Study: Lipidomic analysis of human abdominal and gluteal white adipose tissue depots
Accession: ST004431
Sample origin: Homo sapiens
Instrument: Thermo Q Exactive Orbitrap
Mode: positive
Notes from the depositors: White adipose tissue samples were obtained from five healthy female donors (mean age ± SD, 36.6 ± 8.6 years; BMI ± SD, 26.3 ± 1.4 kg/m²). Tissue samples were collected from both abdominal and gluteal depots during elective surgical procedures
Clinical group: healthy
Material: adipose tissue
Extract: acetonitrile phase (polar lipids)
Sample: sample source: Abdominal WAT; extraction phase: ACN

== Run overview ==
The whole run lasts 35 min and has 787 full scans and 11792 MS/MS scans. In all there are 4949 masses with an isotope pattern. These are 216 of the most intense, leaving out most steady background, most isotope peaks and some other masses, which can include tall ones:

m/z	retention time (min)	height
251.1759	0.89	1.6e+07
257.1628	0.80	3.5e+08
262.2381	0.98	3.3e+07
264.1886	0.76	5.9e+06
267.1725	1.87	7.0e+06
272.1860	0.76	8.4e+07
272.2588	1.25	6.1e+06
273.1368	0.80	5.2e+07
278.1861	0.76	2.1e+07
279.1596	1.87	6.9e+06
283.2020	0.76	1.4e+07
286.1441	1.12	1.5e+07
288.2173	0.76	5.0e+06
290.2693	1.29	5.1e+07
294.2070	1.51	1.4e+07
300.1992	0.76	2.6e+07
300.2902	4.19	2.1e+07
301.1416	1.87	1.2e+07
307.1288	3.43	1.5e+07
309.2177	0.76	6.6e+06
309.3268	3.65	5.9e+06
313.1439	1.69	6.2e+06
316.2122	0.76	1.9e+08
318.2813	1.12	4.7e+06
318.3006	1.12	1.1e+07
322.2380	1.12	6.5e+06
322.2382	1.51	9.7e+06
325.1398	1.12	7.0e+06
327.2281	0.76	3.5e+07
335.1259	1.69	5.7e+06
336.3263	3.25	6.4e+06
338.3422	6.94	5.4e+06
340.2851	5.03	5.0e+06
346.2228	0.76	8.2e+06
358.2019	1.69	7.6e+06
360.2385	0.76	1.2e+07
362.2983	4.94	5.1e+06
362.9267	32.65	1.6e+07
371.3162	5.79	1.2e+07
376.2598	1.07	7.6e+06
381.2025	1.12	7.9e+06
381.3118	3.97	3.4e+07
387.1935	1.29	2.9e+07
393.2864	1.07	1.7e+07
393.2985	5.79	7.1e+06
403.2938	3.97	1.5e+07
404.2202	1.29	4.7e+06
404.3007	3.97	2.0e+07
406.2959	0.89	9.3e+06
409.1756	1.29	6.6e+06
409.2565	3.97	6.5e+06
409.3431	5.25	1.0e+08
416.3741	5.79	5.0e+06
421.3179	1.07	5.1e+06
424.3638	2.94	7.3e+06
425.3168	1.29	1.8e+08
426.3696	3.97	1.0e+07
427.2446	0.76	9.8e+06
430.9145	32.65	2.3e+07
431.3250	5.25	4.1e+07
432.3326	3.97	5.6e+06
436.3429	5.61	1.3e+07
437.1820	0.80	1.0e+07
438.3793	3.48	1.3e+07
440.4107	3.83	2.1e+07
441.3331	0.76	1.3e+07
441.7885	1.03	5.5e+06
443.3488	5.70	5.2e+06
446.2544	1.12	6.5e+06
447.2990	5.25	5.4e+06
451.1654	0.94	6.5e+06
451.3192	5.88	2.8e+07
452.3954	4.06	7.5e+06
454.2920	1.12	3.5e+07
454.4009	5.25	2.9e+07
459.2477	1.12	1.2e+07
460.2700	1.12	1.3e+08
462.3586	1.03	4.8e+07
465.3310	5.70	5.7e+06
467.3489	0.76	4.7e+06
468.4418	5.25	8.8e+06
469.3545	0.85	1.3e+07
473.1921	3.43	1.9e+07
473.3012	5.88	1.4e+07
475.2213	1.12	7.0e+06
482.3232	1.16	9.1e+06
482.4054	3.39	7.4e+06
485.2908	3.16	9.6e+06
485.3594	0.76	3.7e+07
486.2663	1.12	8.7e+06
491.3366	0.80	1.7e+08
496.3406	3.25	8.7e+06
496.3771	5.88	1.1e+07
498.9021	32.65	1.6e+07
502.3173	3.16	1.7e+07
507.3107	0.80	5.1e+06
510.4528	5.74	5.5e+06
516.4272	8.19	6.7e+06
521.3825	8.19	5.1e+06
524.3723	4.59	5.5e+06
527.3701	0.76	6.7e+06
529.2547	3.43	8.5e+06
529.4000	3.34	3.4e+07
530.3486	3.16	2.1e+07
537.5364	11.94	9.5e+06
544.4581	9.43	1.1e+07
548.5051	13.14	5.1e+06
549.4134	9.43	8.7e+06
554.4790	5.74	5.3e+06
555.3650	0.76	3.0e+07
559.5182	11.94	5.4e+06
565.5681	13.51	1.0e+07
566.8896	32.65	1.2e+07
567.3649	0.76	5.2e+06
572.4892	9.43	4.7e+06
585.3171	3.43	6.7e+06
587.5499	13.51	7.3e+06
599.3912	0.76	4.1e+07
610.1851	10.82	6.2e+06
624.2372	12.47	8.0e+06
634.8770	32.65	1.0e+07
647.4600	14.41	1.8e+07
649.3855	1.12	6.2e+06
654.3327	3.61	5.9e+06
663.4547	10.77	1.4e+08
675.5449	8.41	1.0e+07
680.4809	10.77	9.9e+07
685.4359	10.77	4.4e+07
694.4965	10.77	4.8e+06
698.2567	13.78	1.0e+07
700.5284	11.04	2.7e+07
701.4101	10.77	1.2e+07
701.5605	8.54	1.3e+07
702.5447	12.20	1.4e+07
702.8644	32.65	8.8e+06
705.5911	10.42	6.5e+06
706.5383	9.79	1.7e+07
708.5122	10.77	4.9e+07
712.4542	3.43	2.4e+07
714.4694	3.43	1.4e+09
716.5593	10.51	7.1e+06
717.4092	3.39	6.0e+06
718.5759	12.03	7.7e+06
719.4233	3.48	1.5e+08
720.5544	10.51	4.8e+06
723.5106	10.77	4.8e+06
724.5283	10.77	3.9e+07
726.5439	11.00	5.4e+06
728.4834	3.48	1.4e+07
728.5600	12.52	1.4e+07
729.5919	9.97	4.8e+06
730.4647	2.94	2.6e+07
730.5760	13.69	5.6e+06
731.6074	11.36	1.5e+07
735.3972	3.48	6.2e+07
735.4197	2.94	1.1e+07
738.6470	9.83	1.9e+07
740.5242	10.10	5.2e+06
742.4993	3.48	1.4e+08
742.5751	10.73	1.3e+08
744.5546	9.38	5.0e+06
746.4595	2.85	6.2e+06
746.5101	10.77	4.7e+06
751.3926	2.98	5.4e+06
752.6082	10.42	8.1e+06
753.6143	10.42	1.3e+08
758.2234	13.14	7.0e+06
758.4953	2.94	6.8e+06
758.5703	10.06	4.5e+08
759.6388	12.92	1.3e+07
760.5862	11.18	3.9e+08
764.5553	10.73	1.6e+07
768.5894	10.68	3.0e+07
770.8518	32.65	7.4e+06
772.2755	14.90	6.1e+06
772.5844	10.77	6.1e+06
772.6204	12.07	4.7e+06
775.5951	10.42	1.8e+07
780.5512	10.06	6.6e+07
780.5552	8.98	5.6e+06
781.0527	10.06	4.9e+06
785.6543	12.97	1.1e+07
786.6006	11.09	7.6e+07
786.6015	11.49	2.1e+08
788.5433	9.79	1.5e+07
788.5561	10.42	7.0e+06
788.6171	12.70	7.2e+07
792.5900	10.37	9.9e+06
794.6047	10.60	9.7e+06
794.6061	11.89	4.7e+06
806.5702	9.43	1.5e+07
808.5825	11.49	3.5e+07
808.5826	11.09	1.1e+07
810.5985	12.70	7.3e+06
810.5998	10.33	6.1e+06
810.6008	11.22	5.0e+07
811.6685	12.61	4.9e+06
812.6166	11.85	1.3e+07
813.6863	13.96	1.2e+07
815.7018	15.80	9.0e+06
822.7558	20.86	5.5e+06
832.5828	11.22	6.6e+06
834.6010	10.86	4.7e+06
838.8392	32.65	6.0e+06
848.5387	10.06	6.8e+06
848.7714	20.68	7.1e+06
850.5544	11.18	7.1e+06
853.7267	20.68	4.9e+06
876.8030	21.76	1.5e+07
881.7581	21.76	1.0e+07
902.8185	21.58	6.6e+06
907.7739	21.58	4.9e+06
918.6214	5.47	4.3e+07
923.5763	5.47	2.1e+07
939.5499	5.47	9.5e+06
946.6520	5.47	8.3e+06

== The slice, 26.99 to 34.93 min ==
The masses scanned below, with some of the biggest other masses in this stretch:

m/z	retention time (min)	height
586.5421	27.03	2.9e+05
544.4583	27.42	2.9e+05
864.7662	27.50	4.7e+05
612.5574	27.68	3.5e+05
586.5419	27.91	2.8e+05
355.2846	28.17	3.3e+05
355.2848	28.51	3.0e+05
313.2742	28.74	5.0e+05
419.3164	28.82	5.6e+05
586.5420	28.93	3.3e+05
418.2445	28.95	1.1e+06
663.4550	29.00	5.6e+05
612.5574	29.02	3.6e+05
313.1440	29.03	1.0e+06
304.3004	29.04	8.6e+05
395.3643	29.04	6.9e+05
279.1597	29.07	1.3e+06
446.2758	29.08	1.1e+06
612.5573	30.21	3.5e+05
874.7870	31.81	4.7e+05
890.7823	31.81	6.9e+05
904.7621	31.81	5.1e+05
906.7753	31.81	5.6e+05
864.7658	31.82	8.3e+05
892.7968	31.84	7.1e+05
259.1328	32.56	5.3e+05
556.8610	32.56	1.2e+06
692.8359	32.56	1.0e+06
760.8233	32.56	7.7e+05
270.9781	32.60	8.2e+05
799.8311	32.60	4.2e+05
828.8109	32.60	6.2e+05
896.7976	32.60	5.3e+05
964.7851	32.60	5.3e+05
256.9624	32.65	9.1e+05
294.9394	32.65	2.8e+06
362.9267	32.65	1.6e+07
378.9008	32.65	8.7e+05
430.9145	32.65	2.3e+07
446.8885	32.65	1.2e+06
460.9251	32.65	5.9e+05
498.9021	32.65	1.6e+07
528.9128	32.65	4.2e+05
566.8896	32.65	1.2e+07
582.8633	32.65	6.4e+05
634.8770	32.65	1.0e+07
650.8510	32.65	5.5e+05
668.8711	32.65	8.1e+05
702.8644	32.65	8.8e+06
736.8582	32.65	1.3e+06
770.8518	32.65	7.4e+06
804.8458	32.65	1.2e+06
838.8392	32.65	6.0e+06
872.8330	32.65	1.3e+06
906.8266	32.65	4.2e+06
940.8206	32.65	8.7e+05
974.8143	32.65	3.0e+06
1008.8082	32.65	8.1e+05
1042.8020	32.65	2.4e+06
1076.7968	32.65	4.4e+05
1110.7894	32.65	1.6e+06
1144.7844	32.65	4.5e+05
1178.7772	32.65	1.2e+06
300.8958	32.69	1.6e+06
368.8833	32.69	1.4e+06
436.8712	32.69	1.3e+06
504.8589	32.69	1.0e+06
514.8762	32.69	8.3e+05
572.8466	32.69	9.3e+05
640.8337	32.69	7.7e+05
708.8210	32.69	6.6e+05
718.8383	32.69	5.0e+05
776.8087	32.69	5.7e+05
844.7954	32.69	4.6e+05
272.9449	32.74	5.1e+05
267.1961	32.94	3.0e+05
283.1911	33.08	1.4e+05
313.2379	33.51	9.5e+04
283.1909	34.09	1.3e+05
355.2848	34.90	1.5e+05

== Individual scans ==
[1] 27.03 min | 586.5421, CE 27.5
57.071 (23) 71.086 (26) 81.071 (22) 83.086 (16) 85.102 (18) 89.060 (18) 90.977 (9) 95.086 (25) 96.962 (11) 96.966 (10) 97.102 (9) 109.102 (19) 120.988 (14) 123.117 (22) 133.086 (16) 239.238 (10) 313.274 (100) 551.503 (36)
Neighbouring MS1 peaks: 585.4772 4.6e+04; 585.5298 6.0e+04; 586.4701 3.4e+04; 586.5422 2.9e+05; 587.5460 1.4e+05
diacylglycerol; DG 16:0_16:0; C35H68O5; [M+NH4]+.
Peak assignments: 313.274 C19H37O3+; 239.238 C16H31O+; 123.117 C9H15+; 109.102 C8H13+; 97.102 C7H13+; 95.086 C7H11+; 85.102 C6H13+; 83.086 C6H11+; 81.071 C6H9+; 71.086 C5H11+; 57.071 C4H9+

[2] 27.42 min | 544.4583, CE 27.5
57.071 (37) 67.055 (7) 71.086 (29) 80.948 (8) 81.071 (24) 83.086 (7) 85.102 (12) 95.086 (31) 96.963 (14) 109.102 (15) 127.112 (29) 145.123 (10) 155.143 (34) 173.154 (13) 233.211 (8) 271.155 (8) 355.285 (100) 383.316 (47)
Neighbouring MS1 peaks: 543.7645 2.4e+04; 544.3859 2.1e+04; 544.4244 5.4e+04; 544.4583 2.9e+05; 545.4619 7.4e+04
Composition C31H62NO6+; not identified further. Confidence 1.00. Likely class: Glycerolipids.
Peak assignments: 383.316 C23H43O4+ (C8H19NO2 lost); 271.155 C14H23O5+; 173.154 C10H21O2+; 155.143 C10H19O+; 145.123 C8H17O2+; 127.112 C8H15O+; 109.102 C8H13+; 95.086 C7H11+; 85.102 C6H13+; 83.086 C6H11+; 81.071 C6H9+; 71.086 C5H11+; 67.055 C5H7+; 57.071 C4H9+

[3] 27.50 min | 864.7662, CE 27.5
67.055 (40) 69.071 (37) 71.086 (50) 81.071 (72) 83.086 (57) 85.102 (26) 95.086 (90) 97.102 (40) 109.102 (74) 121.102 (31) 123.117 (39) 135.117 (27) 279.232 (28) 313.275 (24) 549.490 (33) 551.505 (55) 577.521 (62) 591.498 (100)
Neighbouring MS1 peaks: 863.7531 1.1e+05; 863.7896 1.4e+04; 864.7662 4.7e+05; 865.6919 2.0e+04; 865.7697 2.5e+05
Composition C53H102NO7+; not identified further. Confidence 0.96. Likely class: Glycerolipids.
Peak assignments: 577.521 C37H69O4+; 551.505 C35H67O4+; 549.490 C35H65O4+; 313.275 C19H37O3+; 279.232 C18H31O2+; 135.117 C10H15+; 123.117 C9H15+; 121.102 C9H13+; 109.102 C8H13+; 97.102 C7H13+; 95.086 C7H11+; 85.102 C6H13+; 83.086 C6H11+; 81.071 C6H9+; 71.086 C5H11+; 69.071 C5H9+; 67.055 C5H7+

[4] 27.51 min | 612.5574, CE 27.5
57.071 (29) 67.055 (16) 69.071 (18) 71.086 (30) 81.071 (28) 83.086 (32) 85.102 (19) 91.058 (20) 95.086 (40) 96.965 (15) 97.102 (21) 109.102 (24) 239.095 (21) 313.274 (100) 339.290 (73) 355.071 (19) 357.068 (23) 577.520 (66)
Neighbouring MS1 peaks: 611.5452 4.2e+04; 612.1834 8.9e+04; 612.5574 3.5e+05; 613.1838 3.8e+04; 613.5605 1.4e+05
Composition C37H74NO5+; not identified further. Confidence 1.00. Likely class: Glycerolipids.
Peak assignments: 577.520 C37H69O4+ (H2O + NH3 lost); 339.290 C21H39O3+; 109.102 C8H13+; 97.102 C7H13+; 95.086 C7H11+; 85.102 C6H13+; 83.086 C6H11+; 81.071 C6H9+; 71.086 C5H11+; 69.071 C5H9+; 67.055 C5H7+; 57.071 C4H9+

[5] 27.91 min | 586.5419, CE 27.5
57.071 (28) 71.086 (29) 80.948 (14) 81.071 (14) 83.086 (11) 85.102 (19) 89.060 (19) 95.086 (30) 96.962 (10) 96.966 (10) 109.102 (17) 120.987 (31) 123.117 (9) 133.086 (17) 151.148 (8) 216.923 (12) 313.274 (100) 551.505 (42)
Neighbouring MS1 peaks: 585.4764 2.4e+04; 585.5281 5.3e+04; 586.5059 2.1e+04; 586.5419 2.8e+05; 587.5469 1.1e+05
[M+NH4]+ of DG 16:0_16:0, C35H68O5 (rule-based lipid annotation). The spectrum gives chain length, not branching or attachment site.
Peak assignments: 551.505 C35H67O4+ (H2O + NH3 lost); 313.274 C19H37O3+; 151.148 C11H19+; 123.117 C9H15+; 109.102 C8H13+; 95.086 C7H11+; 85.102 C6H13+; 83.086 C6H11+; 81.071 C6H9+; 71.086 C5H11+; 57.071 C4H9+

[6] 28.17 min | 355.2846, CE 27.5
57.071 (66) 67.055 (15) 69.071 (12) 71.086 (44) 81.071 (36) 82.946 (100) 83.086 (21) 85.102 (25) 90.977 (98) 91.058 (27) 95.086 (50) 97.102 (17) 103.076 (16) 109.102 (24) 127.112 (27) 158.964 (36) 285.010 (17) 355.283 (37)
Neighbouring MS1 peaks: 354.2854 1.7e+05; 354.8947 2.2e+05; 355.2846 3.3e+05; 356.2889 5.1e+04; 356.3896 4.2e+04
Composition C21H39O4+; not identified further. May be an in-source fragment. Confidence 0.98. The spectrum may be mixed.
Peak assignments: 355.283 precursor; 127.112 C8H15O+; 109.102 C8H13+; 103.076 C5H11O2+; 97.102 C7H13+; 95.086 C7H11+; 85.102 C6H13+; 83.086 C6H11+; 81.071 C6H9+; 71.086 C5H11+; 69.071 C5H9+; 67.055 C5H7+; 57.071 C4H9+

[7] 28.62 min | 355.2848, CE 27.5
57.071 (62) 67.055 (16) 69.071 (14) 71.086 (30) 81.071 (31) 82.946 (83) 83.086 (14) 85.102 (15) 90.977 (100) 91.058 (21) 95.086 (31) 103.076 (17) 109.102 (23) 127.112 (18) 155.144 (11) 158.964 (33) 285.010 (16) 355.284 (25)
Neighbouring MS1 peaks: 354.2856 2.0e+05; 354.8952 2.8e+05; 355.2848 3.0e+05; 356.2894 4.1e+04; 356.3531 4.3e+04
Composition C21H39O4+; not identified further. May be an in-source fragment. Confidence 0.98. The spectrum may be mixed.
Peak assignments: 355.284 precursor; 155.144 C10H19O+; 127.112 C8H15O+; 109.102 C8H13+; 103.076 C5H11O2+; 95.086 C7H11+; 85.102 C6H13+; 83.086 C6H11+; 81.071 C6H9+; 71.086 C5H11+; 69.071 C5H9+; 67.055 C5H7+; 57.071 C4H9+

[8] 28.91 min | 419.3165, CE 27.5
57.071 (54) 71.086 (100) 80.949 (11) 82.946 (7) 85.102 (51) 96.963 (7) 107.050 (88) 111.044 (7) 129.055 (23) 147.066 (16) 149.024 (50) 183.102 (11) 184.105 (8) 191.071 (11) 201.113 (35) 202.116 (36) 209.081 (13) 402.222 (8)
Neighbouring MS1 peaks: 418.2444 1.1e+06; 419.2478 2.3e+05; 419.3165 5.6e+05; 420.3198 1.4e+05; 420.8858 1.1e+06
C26H43O4+; most likely C26H42O4 as [M+H]+. No structure assigned. Confidence 0.96.
Peak assignments: 209.081 C11H13O4+; 201.113 C10H17O4+; 191.071 C11H11O3+; 183.102 C10H15O3+; 149.024 C8H5O3+; 147.066 C6H11O4+; 129.055 C6H9O3+; 111.044 C6H7O2+; 107.050 C7H7O+; 85.102 C6H13+; 71.086 C5H11+; 57.071 C4H9+
Structure candidates for C26H42O4 [M+H]+, most likely first: Diisononyl phthalate, CC(C)CCCCCCOC(=O)c1ccccc1C(=O)OCCCCCCC(C)C (0.21); Bis(3,5,5-trimethylhexyl) phthalate, CC(CCOC(=O)c1ccccc1C(=O)OCCC(C)CC(C)(C)C)CC(C)(C)C (0.07); Dinonyl phthalate, CCCCCCCCCOC(=O)c1ccccc1C(=O)OCCCCCCCCC (0.05); bis(4,6-dimethylheptyl) benzene-1,2-dicarboxylate, CC(C)CC(C)CCCOC(=O)c1ccccc1C(=O)OCCCC(C)CC(C)C (0.03); none of these (0.64)

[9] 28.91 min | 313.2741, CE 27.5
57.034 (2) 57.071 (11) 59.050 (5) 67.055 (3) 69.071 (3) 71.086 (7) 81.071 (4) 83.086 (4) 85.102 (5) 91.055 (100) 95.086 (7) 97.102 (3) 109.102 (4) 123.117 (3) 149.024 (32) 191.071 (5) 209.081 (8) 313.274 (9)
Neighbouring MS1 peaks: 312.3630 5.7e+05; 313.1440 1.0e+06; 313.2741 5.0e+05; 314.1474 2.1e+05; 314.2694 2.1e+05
Composition C19H37O3+; not identified further. May be an in-source fragment. Confidence 1.00.
Peak assignments: 313.274 precursor; 95.086 C7H11+; 91.055 C7H7+; 85.102 C6H13+; 83.086 C6H11+; 81.071 C6H9+; 71.086 C5H11+; 59.050 C3H7O+; 57.071 C4H9+

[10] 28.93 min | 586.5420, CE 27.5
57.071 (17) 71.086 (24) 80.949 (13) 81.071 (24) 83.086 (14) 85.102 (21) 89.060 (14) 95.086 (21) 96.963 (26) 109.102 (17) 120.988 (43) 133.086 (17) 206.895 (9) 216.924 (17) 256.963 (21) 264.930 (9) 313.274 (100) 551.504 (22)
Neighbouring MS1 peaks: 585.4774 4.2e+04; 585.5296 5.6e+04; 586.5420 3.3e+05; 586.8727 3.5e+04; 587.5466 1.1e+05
Level 3: DG 16:0_16:0 | C35H68O5 | [M+NH4]+. Branching and the place of the chain on the backbone are not determined.
Peak assignments: 313.274 C19H37O3+; 109.102 C8H13+; 95.086 C7H11+; 85.102 C6H13+; 83.086 C6H11+; 81.071 C6H9+; 71.086 C5H11+; 57.071 C4H9+

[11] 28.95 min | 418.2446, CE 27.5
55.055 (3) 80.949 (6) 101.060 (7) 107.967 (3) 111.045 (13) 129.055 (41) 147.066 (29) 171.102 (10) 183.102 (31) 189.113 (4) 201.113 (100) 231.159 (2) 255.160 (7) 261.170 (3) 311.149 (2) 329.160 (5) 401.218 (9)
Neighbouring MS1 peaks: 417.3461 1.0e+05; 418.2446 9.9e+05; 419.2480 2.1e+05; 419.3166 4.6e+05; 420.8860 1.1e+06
Composition C20H36NO8+; not identified further. Confidence 1.00.
Peak assignments: 401.218 C20H33O8+ (NH3 lost); 329.160 C16H25O7+ (C4H11NO lost); 255.160 C14H23O4+ (C6H13NO4 lost); 201.113 C10H17O4+; 189.113 C9H17O4+; 183.102 C10H15O3+; 171.102 C9H15O3+; 147.066 C6H11O4+; 129.055 C6H9O3+; 111.045 C6H7O2+; 101.060 C5H9O2+

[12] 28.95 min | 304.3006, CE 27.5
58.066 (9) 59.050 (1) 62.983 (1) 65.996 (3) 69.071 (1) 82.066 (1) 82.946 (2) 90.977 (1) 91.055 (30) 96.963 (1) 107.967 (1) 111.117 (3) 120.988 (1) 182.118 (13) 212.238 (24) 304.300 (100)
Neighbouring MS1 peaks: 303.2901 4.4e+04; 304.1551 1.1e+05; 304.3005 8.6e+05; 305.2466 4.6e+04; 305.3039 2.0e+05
Benzododecinium, CCCCCCCCCCCC[N+](C)(C)Cc1ccccc1 or a close isomer (C21H38N, [M]+). Confidence 0.99. Likely class: Benzene and substituted derivatives.
Peak assignments: 304.300 precursor; 212.238 C14H30N+ (C7H8 lost); 111.117 C8H15+ (C13H23N lost); 91.055 C7H7+; 58.066 C3H8N+

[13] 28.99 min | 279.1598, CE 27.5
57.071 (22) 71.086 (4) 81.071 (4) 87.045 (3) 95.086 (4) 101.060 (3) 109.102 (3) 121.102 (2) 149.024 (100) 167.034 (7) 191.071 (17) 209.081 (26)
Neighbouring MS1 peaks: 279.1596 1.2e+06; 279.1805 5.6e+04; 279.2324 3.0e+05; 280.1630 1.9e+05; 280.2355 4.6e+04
C16H23O4+; most likely C16H22O4 as [M+H]+. No structure assigned. Confidence 0.97. Likely class: Benzene and substituted derivatives.
Peak assignments: 209.081 C11H13O4+ (C5H10 lost); 191.071 C11H11O3+ (C5H12O lost); 167.034 C8H7O4+ (C8H16 lost); 149.024 C8H5O3+ (C8H18O lost); 81.071 C6H9+ (C10H14O4 lost); 71.086 C5H11+; 57.071 C4H9+
Structure candidates for C16H22O4 [M+H]+, most likely first: 2-O-pentan-2-yl 1-O-propyl benzene-1,2-dicarboxylate, CCCOC(=O)c1ccccc1C(=O)OC(C)CCC (0.06); Dibutyl phthalate, CCCCOC(=O)c1ccccc1C(=O)OCCCC (0.04); Diisobutyl phthalate, CC(C)COC(=O)c1ccccc1C(=O)OCC(C)C (0.03); none of these (0.87)

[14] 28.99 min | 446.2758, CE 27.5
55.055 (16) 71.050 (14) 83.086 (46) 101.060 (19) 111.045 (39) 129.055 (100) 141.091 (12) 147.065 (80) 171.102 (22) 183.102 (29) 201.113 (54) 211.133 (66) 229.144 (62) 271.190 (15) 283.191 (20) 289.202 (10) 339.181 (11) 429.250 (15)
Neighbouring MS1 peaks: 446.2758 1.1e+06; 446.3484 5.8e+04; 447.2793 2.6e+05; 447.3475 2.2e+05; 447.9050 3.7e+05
C22H40NO8+; most likely C22H36O8 as [M+NH4]+. No structure assigned. Confidence 0.92.
Peak assignments: 429.250 C22H37O8+ (NH3 lost); 289.202 C15H29O5+ (C7H11NO3 lost); 283.191 C16H27O4+ (C6H13NO4 lost); 229.144 C12H21O4+; 211.133 C12H19O3+; 201.113 C10H17O4+; 183.102 C10H15O3+; 171.102 C9H15O3+; 147.065 C6H11O4+; 141.091 C8H13O2+; 129.055 C6H9O3+; 111.045 C6H7O2+; 101.060 C5H9O2+; 83.086 C6H11+; 71.050 C4H7O+; 55.055 C4H7+
Structure candidates for C22H36O8 [M+NH4]+, most likely first: O=C1CCCCC(=O)OCCCCOC(=O)CCCCC(=O)OCCCCCCO1 (in silico) (0.09); CC1(C)COC(=O)CCCCC(=O)OCC(C)(C)COC(=O)CCCCC(=O)OC1 (0.04); O=C1CCCCCCC(=O)OCCCCOC(=O)CCCCC(=O)OCCCCO1 (in silico) (0.03); none of these (0.84)

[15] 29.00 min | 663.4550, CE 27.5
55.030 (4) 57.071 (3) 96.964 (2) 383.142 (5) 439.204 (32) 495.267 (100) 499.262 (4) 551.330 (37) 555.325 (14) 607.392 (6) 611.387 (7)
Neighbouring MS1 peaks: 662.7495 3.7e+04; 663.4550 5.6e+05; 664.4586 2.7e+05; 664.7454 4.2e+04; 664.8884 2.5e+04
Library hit: Tris(2,4-di-tert-butylphenyl)phosphate; C42H63O4P; [M+H]+; CC(C)(C)c1ccc(OP(=O)(Oc2ccc(C(C)(C)C)cc2C(C)(C)C)Oc2ccc(C(C)(C)C)cc2C(C)(C)C)c(C(C)(C)C)c1. No standard was run, so an isomer is possible. Class: Organic acids and derivatives > Organic phosphoric acids and derivatives.
Peak assignments: 607.392 C38H56O4P+ (C4H8 lost); 551.330 C34H48O4P+ (C8H16 lost); 495.267 C30H40O4P+ (C12H24 lost); 439.204 C26H32O4P+; 383.142 C22H24O4P+

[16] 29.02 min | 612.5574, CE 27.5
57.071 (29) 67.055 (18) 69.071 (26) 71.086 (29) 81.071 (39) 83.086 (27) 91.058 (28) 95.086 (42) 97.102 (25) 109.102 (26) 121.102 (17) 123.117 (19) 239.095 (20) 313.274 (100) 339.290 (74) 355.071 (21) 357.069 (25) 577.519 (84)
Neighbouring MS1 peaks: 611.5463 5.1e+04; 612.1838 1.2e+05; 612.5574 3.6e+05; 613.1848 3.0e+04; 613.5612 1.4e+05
Fragments are those of a diacylglycerol. Mass fits DG 16:0_18:1, C37H70O5, as [M+NH4]+. Double-bond positions are not determined.
Peak assignments: 339.290 C21H39O3+; 313.274 C19H37O3+; 123.117 C9H15+; 121.102 C9H13+; 109.102 C8H13+; 97.102 C7H13+; 95.086 C7H11+; 83.086 C6H11+; 81.071 C6H9+; 71.086 C5H11+; 69.071 C5H9+; 67.055 C5H7+; 57.071 C4H9+

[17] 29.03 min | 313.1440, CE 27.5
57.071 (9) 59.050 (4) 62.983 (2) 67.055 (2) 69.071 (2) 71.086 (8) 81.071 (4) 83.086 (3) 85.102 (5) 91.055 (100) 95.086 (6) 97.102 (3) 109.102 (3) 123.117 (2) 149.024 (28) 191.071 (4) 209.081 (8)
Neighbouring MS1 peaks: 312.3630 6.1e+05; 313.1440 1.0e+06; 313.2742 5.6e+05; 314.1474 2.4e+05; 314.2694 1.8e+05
Benzyl butyl phthalate, CCCCOC(=O)c1ccccc1C(=O)OCc1ccccc1 or a close isomer (C19H20O4, [M+H]+). Confidence 0.90. Likely class: Benzene and substituted derivatives.
Peak assignments: 209.081 C11H13O4+ (C8H8 lost); 191.071 C11H11O3+ (C8H10O lost); 149.024 C8H5O3+ (C11H16O lost); 95.086 C7H11+; 91.055 C7H7+; 85.102 C6H13+; 71.086 C5H11+; 57.071 C4H9+

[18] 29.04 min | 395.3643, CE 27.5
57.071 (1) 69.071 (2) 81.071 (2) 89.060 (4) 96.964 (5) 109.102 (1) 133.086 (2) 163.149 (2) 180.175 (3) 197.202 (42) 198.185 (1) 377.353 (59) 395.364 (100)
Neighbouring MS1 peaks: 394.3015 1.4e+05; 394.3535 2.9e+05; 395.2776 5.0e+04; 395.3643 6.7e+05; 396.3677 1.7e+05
Ion formula probably C24H47N2O2+. Confidence 0.78.
Peak assignments: 395.364 precursor; 377.353 C24H45N2O+ (H2O lost); 197.202 C12H25N2+ (C12H22O2 lost); 180.175 C12H22N+

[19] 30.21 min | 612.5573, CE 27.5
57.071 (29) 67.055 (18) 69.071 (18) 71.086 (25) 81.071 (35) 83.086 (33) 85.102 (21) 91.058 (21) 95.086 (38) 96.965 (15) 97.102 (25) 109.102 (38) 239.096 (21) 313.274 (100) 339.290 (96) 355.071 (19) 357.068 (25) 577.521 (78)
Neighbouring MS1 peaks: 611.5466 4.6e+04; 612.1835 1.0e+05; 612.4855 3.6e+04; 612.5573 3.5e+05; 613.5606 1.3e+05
Composition C37H74NO5+; not identified further. Confidence 1.00. Likely class: Glycerolipids.
Peak assignments: 577.521 C37H69O4+ (H2O + NH3 lost); 339.290 C21H39O3+; 313.274 C19H37O3+; 109.102 C8H13+; 97.102 C7H13+; 95.086 C7H11+; 85.102 C6H13+; 83.086 C6H11+; 81.071 C6H9+; 71.086 C5H11+; 69.071 C5H9+; 67.055 C5H7+; 57.071 C4H9+

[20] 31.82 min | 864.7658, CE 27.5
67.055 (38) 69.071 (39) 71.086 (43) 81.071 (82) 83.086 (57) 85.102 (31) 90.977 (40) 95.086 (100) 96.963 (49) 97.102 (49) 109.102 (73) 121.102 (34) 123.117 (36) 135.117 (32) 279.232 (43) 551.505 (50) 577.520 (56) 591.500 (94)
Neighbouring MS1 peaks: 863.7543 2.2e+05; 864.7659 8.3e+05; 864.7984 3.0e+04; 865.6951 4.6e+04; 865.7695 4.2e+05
Ion formula probably C53H102NO7+.
Peak assignments: 591.500 C37H67O5+; 577.520 C37H69O4+; 551.505 C35H67O4+; 135.117 C10H15+; 123.117 C9H15+; 121.102 C9H13+; 109.102 C8H13+; 97.102 C7H13+; 95.086 C7H11+; 85.102 C6H13+; 83.086 C6H11+; 81.071 C6H9+; 71.086 C5H11+; 69.071 C5H9+; 67.055 C5H7+

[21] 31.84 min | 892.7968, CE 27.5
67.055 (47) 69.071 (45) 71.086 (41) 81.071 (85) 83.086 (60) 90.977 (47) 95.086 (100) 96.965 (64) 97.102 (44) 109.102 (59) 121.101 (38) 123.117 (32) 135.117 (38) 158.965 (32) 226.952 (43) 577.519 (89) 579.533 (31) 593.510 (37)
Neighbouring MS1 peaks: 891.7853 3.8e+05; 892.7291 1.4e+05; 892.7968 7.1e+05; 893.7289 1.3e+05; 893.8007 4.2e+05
Ion formula probably C55H106NO7+.
Peak assignments: 135.117 C10H15+; 123.117 C9H15+; 121.101 C9H13+; 109.102 C8H13+; 97.102 C7H13+; 95.086 C7H11+; 83.086 C6H11+; 81.071 C6H9+; 71.086 C5H11+; 69.071 C5H9+; 67.055 C5H7+

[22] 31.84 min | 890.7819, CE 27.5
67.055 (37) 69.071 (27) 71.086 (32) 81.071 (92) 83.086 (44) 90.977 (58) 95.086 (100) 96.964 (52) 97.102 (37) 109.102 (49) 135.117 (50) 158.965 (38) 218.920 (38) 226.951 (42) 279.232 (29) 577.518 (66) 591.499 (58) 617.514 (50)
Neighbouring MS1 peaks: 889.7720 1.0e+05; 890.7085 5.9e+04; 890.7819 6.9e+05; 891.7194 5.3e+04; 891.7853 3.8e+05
C55H104NO7+; most likely C55H100O7 as [M+NH4]+. No structure assigned. Confidence 0.90. Likely class: Glycerolipids.
Peak assignments: 279.232 C18H31O2+; 135.117 C10H15+; 109.102 C8H13+; 97.102 C7H13+; 95.086 C7H11+; 83.086 C6H11+; 81.071 C6H9+; 71.086 C5H11+; 69.071 C5H9+; 67.055 C5H7+

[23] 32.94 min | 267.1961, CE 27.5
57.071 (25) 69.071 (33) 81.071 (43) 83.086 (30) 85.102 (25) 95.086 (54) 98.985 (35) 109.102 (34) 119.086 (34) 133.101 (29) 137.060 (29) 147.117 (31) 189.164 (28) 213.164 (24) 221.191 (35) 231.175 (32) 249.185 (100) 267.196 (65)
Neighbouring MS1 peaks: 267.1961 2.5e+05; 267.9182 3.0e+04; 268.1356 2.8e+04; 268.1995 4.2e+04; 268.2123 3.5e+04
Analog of b-Caryophyllene oxide (C=C1CCC2OC2(C)CCC2C1CC2(C)C); mass difference +46.0055, +CH2O2. Ion C16H27O3+, neutral C16H26O3. The scaffold is a hypothesis.
Peak assignments: 267.196 precursor; 249.185 C16H25O2+ (H2O lost); 221.191 C15H25O+ (CH2O2 lost); 147.117 C11H15+ (C5H12O3 lost); 137.060 C8H9O2+ (C8H18O lost); 133.101 C10H13+ (C6H14O3 lost); 119.086 C9H11+ (C7H16O3 lost); 109.102 C8H13+ (C8H14O3 lost); 95.086 C7H11+ (C9H16O3 lost); 83.086 C6H11+ (C10H16O3 lost); 81.071 C6H9+ (C10H18O3 lost); 69.071 C5H9+ (C11H18O3 lost); 57.071 C4H9+

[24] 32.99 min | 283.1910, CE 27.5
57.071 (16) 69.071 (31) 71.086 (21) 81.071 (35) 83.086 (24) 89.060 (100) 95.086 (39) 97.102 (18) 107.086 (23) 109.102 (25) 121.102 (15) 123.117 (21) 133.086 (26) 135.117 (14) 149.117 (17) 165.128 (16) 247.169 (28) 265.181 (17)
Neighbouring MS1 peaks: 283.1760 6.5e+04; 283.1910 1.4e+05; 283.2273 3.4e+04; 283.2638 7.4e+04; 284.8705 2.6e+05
C16H27O4+; most likely C16H26O4 as [M+H]+. No structure assigned. Confidence 0.93.
Peak assignments: 265.181 C16H25O3+ (H2O lost); 247.169 C16H23O2+ (2 H2O lost); 165.128 C11H17O+ (C5H10O3 lost); 149.117 C7H17O3+ (C9H10O lost); 135.117 C10H15+ (C6H12O4 lost); 123.117 C9H15+ (C7H12O4 lost); 121.102 C9H13+ (C7H14O4 lost); 109.102 C8H13+ (C8H14O4 lost); 107.086 C8H11+ (C8H16O4 lost); 97.102 C7H13+ (C9H14O4 lost); 95.086 C7H11+ (C9H16O4 lost); 83.086 C6H11+; 81.071 C6H9+; 71.086 C5H11+; 69.071 C5H9+; 57.071 C4H9+
Structure candidates for C16H26O4 [M+H]+, most likely first: 4-(3,7-dimethyloctylidene)-3-methylpent-2-enedioic acid, CC(=CC(=O)O)C(=CCC(C)CCCC(C)C)C(=O)O (0.07); none of these (0.93)

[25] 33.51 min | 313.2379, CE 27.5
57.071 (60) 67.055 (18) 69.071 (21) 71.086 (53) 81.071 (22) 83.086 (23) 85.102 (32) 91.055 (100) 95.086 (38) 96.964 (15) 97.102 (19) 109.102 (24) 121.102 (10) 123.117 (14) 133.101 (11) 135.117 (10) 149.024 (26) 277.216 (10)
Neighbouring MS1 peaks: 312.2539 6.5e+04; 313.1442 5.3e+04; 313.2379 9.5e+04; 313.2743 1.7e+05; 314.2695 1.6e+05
Composition C18H33O4+; not identified further. Confidence 0.94.
Peak assignments: 277.216 C18H29O2+ (2 H2O lost); 135.117 C10H15+ (C8H18O4 lost); 133.101 C10H13+; 123.117 C9H15+ (C9H18O4 lost); 121.102 C9H13+ (C9H20O4 lost); 109.102 C8H13+; 97.102 C7H13+; 95.086 C7H11+; 91.055 C7H7+; 85.102 C6H13+; 83.086 C6H11+; 81.071 C6H9+; 71.086 C5H11+; 69.071 C5H9+; 67.055 C5H7+; 57.071 C4H9+

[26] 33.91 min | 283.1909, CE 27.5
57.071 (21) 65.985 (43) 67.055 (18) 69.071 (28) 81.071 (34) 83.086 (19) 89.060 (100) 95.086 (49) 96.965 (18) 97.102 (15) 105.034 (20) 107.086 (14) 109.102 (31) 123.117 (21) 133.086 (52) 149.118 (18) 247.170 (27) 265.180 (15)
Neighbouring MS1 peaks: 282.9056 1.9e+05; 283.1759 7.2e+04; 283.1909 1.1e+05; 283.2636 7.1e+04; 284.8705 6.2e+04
C16H27O4+; most likely C16H26O4 as [M+H]+. No structure assigned. Confidence 0.91.
Peak assignments: 265.180 C16H25O3+ (H2O lost); 247.170 C16H23O2+ (2 H2O lost); 149.118 C7H17O3+ (C9H10O lost); 123.117 C9H15+ (C7H12O4 lost); 109.102 C8H13+ (C8H14O4 lost); 107.086 C8H11+ (C8H16O4 lost); 105.034 C7H5O+; 97.102 C7H13+ (C9H14O4 lost); 95.086 C7H11+ (C9H16O4 lost); 83.086 C6H11+; 81.071 C6H9+; 69.071 C5H9+; 67.055 C5H7+; 57.071 C4H9+

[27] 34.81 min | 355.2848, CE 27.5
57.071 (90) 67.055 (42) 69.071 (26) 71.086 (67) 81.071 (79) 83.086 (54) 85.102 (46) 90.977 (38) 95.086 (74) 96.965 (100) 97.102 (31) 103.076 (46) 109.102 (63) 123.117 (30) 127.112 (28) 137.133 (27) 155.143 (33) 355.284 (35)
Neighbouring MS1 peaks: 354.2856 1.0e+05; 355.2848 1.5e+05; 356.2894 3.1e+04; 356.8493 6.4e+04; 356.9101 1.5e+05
Composition C21H39O4+; not identified further. Confidence 1.00.
Peak assignments: 355.284 precursor; 155.143 C10H19O+; 137.133 C10H17+; 127.112 C8H15O+; 123.117 C9H15+; 109.102 C8H13+; 103.076 C5H11O2+; 97.102 C7H13+; 95.086 C7H11+; 85.102 C6H13+; 83.086 C6H11+; 81.071 C6H9+; 71.086 C5H11+; 69.071 C5H9+; 67.055 C5H7+; 57.071 C4H9+

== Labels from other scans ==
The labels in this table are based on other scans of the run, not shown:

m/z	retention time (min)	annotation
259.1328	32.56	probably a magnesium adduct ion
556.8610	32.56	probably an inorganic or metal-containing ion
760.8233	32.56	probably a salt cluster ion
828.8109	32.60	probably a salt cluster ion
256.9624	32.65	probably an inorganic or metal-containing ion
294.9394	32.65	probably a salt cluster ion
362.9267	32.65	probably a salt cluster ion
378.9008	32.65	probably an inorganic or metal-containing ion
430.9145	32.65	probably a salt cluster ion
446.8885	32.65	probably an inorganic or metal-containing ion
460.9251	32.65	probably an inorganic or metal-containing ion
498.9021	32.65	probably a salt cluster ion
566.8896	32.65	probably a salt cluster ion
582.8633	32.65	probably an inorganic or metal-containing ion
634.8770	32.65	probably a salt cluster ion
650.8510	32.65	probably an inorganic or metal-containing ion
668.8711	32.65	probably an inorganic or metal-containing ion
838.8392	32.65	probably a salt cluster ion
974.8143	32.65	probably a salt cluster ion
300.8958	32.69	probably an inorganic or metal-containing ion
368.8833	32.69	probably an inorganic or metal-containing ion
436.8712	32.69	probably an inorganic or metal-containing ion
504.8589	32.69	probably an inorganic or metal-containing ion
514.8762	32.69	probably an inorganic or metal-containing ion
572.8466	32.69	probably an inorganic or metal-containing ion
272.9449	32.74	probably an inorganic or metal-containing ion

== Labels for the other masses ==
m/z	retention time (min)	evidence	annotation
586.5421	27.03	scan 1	DG 16:0_16:0, C35H68O5 [M+NH4]+
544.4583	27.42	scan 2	C31H62NO6+
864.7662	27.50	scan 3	C53H102NO7+
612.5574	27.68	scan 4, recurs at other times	C37H74NO5+ (perhaps background, or a peak's tail)
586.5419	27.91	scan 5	DG 16:0_16:0, C35H68O5 [M+NH4]+
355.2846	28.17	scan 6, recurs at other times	probably C21H39O4+ (the spectrum may be mixed) (perhaps background, or a peak's tail)
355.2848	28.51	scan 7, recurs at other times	probably C21H39O4+ (the spectrum may be mixed) (perhaps background, or a peak's tail)
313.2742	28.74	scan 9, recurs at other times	C19H37O3+ (perhaps background, or a peak's tail)
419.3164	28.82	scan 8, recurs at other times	probably C26H42O4 [M+H]+ (perhaps background, or a peak's tail)
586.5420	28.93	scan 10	DG 16:0_16:0, C35H68O5 [M+NH4]+
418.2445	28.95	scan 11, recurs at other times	C20H36NO8+ (perhaps background, or a peak's tail)
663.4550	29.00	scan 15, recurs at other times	putatively Tris(2,4-di-tert-butylphenyl)phosphate, C42H63O4P [M+H]+, usually a lab contaminant (perhaps background, or a peak's tail)
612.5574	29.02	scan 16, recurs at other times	DG 16:0_18:1, C37H70O5 [M+NH4]+ (perhaps background, or a peak's tail)
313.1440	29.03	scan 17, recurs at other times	Benzyl butyl phthalate or an isomer, C19H20O4 [M+H]+, usually a lab contaminant (perhaps background, or a peak's tail)
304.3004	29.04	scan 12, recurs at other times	Benzododecinium or an isomer, C21H38N [M]+, usually a lab contaminant (perhaps background, or a peak's tail)
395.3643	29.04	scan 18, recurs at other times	tentatively C24H47N2O2+ (perhaps background, or a peak's tail)
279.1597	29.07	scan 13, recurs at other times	probably C16H22O4 [M+H]+ (perhaps background, or a peak's tail)
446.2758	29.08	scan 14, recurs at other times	probably C22H36O8 [M+NH4]+ (perhaps background, or a peak's tail)
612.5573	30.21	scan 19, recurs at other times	C37H74NO5+ (perhaps background, or a peak's tail)
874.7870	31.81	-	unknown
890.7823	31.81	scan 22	probably C55H100O7 [M+NH4]+
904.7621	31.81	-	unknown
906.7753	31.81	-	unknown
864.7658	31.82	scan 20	tentatively C53H102NO7+
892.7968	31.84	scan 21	tentatively C55H106NO7+
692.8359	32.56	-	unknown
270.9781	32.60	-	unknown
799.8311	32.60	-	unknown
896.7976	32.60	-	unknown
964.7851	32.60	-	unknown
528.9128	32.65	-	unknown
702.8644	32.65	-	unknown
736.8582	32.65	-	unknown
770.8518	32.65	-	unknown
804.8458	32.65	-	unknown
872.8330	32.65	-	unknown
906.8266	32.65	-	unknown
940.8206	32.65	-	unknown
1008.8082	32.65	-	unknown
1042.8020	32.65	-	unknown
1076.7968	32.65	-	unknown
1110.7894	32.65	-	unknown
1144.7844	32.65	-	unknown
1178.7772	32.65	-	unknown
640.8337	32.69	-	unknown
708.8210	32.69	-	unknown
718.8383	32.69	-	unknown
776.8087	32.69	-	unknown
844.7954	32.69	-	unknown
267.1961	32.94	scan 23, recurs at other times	C16H27O3+ (perhaps background, or a peak's tail)
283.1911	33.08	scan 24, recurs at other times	probably C16H26O4 [M+H]+ (perhaps background, or a peak's tail)
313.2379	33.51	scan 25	C18H33O4+
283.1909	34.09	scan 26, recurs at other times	probably C16H26O4 [M+H]+ (perhaps background, or a peak's tail)
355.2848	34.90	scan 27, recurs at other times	C21H39O4+ (perhaps background, or a peak's tail)